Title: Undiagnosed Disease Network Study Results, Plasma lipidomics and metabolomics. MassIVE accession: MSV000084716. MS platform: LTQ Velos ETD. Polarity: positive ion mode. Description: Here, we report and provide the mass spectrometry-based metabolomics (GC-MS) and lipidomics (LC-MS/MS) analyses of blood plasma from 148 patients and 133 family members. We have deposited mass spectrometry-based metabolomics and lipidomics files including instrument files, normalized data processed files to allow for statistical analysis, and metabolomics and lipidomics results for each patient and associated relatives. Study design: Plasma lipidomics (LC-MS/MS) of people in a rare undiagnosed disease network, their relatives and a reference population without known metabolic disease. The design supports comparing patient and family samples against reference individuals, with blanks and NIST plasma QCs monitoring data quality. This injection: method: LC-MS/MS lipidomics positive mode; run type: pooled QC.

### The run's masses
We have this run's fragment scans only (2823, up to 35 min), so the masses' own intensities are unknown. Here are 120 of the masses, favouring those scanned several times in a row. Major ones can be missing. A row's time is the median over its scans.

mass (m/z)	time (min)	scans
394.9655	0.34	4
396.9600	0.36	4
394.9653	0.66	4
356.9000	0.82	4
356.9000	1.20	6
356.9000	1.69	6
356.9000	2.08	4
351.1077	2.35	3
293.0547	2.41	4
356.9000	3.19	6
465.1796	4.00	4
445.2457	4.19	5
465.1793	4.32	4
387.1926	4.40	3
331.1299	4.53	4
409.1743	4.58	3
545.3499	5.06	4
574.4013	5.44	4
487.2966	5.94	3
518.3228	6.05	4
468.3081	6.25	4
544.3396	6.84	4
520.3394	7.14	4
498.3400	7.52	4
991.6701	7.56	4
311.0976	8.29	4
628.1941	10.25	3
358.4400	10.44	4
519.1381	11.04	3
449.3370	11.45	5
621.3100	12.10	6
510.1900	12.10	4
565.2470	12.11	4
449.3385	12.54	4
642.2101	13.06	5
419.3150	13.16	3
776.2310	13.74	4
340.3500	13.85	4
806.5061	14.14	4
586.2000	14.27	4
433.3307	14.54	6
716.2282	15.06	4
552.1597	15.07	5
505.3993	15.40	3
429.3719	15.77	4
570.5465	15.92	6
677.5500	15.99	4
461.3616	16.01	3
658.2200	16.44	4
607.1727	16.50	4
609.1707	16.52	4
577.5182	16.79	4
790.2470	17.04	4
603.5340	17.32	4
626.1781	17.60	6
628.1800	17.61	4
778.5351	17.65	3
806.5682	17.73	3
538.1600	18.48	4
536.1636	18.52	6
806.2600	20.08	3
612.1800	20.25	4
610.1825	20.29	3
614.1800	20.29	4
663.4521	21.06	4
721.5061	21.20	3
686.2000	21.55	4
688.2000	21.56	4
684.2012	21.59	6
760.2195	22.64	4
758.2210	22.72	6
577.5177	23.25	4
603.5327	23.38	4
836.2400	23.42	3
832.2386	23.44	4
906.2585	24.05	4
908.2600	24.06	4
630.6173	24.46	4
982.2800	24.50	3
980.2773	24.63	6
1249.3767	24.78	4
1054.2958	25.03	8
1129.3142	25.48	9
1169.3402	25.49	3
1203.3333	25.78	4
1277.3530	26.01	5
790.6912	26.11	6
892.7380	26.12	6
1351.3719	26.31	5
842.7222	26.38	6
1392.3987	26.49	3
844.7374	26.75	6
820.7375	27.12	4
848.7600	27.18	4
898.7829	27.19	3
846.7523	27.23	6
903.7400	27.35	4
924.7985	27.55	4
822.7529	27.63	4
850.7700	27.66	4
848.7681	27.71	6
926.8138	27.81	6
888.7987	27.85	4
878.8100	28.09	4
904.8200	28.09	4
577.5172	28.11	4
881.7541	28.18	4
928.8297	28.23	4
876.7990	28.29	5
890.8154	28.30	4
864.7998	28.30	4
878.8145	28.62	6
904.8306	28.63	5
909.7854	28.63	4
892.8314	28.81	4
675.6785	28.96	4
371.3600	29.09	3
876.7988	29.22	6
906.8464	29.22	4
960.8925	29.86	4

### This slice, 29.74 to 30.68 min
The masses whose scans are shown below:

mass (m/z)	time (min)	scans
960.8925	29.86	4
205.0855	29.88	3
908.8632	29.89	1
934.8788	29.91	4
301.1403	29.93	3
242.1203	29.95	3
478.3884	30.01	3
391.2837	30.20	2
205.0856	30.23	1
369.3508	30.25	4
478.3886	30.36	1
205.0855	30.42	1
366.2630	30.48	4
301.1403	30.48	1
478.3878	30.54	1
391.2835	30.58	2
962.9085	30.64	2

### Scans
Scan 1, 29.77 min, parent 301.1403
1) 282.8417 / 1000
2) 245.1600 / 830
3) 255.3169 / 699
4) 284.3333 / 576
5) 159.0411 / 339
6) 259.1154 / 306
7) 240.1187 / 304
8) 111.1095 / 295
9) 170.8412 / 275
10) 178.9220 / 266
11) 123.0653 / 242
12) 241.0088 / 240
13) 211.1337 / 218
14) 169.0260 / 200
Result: Ion formula probably C16H22NaO4+. A better scan would help confirm this.

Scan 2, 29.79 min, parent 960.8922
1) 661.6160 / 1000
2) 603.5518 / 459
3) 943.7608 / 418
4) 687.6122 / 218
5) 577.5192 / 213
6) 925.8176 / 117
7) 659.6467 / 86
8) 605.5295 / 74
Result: Ion formula C61H118NO6+; adduct and structure open. A better scan would help confirm this.

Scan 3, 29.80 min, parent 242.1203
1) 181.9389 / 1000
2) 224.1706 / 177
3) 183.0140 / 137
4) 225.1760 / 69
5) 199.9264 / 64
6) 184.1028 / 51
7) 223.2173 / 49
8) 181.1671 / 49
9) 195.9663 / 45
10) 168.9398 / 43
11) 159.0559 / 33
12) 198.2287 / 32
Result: Ion formula probably C12H20NO2S+. A better scan would help confirm this. Some main peaks are unassigned, so the spectrum may be mixed.

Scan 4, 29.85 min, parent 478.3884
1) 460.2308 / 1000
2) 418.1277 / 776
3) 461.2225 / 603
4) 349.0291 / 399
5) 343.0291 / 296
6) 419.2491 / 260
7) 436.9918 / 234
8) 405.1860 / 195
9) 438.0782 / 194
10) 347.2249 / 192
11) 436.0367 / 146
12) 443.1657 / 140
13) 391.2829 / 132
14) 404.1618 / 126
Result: Ion formula probably C29H52NO4+. Some main peaks are unassigned, so the spectrum may be mixed.

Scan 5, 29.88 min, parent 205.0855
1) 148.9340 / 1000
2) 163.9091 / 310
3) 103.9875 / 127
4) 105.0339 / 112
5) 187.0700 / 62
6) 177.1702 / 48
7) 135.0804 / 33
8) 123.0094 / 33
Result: Ion formula C12H13O3+; adduct and structure open. A better scan would help confirm this. Some main peaks are unassigned, so the spectrum may be mixed.

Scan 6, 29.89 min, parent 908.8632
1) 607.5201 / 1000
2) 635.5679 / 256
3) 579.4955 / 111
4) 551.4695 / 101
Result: Ion formula probably C57H114NO6+. Some main peaks are unassigned, so the spectrum may be mixed.

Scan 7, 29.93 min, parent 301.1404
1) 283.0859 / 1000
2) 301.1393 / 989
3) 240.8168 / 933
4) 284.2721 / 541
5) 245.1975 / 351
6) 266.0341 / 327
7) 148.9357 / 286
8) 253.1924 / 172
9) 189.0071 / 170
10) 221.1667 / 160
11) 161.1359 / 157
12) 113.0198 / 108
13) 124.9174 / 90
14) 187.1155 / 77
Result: Ion formula probably C16H22NaO4+. A better scan would help confirm this. Some main peaks are unassigned, so the spectrum may be mixed.

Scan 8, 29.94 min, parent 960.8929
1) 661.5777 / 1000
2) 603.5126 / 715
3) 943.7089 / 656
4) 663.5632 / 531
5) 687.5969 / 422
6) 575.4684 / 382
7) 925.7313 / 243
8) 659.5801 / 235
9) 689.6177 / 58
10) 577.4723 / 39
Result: Ion formula probably C61H118NO6+. Some main peaks are unassigned, so the spectrum may be mixed.

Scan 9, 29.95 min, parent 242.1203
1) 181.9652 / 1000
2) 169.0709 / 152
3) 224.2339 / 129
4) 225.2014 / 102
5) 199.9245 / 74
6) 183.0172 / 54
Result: Ion formula probably C12H20NO2S+. A better scan would help confirm this. Some main peaks are unassigned, so the spectrum may be mixed.

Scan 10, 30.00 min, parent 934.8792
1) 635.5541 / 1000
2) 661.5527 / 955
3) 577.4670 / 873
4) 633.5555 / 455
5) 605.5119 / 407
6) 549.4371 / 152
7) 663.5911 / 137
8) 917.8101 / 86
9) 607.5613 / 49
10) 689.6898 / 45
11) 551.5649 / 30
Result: Ion formula probably C59H116NO6+. Some main peaks are unassigned, so the spectrum may be mixed.

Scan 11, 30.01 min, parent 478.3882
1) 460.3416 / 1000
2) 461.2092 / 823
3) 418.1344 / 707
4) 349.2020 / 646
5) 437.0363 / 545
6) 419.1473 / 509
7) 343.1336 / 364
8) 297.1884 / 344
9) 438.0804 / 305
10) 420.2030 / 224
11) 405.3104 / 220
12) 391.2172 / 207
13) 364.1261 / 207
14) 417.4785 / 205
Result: Ion formula probably C29H52NO4+. Some main peaks are unassigned, so the spectrum may be mixed.

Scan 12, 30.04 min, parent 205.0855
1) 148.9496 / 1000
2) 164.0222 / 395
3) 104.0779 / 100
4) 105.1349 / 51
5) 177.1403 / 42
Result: Ion formula probably C12H13O3+. A better scan would help confirm this. Some main peaks are unassigned, so the spectrum may be mixed.

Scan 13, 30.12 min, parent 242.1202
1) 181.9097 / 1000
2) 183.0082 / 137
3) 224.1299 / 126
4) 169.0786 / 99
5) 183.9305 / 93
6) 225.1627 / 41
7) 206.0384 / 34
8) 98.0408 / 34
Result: Ion formula probably C12H20NO2S+. A better scan would help confirm this. Some main peaks are unassigned, so the spectrum may be mixed.

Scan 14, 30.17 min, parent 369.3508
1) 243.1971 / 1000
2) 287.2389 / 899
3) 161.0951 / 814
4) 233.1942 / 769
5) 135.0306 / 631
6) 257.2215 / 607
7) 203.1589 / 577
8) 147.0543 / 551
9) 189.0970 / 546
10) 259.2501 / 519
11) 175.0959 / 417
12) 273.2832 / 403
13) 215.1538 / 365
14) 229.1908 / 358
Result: Ion formula C27H45+; adduct and structure open. A better scan would help confirm this. Some main peaks are unassigned, so the spectrum may be mixed.

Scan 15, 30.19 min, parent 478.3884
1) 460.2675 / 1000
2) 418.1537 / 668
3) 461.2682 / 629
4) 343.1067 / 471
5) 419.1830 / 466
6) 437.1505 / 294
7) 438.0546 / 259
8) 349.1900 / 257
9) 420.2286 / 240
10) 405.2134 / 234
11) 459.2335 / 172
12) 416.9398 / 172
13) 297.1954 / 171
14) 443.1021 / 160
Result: Ion formula probably C29H52NO4+. A better scan would help confirm this. Some main peaks are unassigned, so the spectrum may be mixed.

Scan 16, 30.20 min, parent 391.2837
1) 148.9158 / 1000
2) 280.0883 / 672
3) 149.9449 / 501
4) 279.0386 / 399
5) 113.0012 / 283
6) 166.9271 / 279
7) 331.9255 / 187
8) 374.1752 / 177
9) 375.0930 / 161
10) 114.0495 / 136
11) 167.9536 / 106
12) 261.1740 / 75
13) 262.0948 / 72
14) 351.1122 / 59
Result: Ion formula probably C24H39O4+. A better scan would help confirm this. Some main peaks are unassigned, so the spectrum may be mixed.

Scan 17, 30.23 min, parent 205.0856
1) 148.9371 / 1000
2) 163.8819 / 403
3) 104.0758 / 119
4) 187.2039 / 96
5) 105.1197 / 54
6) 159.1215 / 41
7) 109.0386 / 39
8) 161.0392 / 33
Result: Ion formula probably C12H13O3+. A better scan would help confirm this. Some main peaks are unassigned, so the spectrum may be mixed.

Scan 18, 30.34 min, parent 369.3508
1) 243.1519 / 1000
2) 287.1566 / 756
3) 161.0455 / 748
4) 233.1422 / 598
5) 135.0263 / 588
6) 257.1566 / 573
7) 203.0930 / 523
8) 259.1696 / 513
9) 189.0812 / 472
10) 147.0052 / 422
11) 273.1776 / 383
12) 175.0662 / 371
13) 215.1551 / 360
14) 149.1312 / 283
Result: Ion formula C27H45+; adduct and structure open. A better scan would help confirm this. Some main peaks are unassigned, so the spectrum may be mixed.

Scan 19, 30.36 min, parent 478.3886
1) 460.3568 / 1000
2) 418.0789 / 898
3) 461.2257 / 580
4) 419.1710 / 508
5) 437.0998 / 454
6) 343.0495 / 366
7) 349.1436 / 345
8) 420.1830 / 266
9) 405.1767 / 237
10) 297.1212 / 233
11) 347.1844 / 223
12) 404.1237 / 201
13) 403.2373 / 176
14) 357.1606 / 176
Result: Ion formula probably C29H52NO4+. Some main peaks are unassigned, so the spectrum may be mixed.

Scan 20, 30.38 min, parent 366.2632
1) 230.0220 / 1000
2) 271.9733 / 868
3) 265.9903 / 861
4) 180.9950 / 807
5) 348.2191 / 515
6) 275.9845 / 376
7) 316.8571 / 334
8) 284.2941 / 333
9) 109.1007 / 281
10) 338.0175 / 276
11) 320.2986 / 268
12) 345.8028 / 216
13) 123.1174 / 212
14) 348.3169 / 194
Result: Ion formula probably C21H36NO4+. A better scan would help confirm this.

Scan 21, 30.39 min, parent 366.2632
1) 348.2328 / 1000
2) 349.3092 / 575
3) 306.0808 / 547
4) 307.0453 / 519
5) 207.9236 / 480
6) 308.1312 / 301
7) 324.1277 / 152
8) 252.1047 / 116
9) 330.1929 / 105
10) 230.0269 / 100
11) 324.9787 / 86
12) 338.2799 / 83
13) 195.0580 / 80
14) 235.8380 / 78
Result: Ion formula probably C21H36NO4+. Some main peaks are unassigned, so the spectrum may be mixed.

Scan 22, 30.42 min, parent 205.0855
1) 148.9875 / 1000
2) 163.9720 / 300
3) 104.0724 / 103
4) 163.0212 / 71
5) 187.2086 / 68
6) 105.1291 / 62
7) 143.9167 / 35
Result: Ion formula probably C12H13O3+. A better scan would help confirm this. Some main peaks are unassigned, so the spectrum may be mixed.

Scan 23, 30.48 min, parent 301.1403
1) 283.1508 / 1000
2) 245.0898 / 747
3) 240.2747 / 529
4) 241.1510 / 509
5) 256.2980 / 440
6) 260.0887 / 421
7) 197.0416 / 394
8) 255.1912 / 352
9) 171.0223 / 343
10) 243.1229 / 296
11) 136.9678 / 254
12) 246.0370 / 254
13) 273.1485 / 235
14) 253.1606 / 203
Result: Ion formula probably C16H22NaO4+. A better scan would help confirm this. Some main peaks are unassigned, so the spectrum may be mixed.

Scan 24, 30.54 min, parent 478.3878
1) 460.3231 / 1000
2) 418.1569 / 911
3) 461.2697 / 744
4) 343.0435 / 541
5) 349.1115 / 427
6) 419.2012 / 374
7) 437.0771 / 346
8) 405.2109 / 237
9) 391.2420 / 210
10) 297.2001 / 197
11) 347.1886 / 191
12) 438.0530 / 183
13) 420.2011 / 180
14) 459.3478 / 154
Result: Ion formula probably C29H52NO4+. Some main peaks are unassigned, so the spectrum may be mixed.

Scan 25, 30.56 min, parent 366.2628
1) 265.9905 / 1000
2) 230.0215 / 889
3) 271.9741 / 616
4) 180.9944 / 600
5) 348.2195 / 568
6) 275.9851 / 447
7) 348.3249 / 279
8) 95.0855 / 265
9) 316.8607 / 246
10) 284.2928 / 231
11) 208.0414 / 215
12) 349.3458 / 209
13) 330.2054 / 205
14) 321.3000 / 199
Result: Ion formula probably C21H36NO4+. A better scan would help confirm this.

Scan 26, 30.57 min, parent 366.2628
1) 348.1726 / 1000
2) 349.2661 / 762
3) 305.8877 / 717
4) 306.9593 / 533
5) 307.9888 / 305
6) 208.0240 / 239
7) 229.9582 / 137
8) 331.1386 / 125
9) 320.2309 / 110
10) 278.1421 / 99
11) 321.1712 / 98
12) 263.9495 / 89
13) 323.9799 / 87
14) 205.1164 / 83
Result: Ion formula probably C21H36NO4+. Some main peaks are unassigned, so the spectrum may be mixed.

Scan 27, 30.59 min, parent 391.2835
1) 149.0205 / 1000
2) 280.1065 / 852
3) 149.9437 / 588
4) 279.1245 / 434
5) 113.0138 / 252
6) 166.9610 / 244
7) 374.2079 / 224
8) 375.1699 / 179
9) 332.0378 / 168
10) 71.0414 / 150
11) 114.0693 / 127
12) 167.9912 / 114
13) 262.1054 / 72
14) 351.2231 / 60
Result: Ion formula probably C24H39O4+. Some main peaks are unassigned, so the spectrum may be mixed.

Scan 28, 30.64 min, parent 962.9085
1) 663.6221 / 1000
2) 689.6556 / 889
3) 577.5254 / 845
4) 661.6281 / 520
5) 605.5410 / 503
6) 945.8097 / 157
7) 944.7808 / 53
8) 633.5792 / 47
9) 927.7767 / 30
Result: Ion formula C61H120NO6+; adduct and structure open. A better scan would help confirm this.

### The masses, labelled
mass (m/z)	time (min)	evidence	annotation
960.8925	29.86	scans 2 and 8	probably C61H118NO6+
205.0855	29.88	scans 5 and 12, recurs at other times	probably C12H13O3+ (the spectrum may be mixed) (perhaps background, or a peak's tail)
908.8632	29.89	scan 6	tentatively C57H114NO6+ (the spectrum may be mixed)
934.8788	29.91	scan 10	tentatively C59H116NO6+ (the spectrum may be mixed)
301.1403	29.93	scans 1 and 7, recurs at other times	tentatively C16H22NaO4+ (perhaps background, or a peak's tail)
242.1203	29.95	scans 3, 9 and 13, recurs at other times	tentatively C12H20NO2S+ (the spectrum may be mixed) (perhaps background, or a peak's tail)
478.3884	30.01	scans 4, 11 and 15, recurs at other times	tentatively C29H52NO4+ (the spectrum may be mixed) (perhaps background, or a peak's tail)
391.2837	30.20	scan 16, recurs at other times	tentatively C24H39O4+ (the spectrum may be mixed) (perhaps background, or a peak's tail)
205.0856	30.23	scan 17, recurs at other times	tentatively C12H13O3+ (the spectrum may be mixed) (perhaps background, or a peak's tail)
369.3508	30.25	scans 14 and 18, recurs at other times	probably C27H45+ (the spectrum may be mixed) (perhaps background, or a peak's tail)
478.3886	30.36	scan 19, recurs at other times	tentatively C29H52NO4+ (the spectrum may be mixed) (perhaps background, or a peak's tail)
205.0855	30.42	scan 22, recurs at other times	tentatively C12H13O3+ (the spectrum may be mixed) (perhaps background, or a peak's tail)
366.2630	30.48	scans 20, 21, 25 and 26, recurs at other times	tentatively C21H36NO4+ (perhaps background, or a peak's tail)
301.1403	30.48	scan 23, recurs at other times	tentatively C16H22NaO4+ (the spectrum may be mixed) (perhaps background, or a peak's tail)
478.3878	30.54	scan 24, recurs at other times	tentatively C29H52NO4+ (the spectrum may be mixed) (perhaps background, or a peak's tail)
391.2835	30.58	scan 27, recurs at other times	tentatively C24H39O4+ (the spectrum may be mixed) (perhaps background, or a peak's tail)
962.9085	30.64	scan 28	probably C61H120NO6+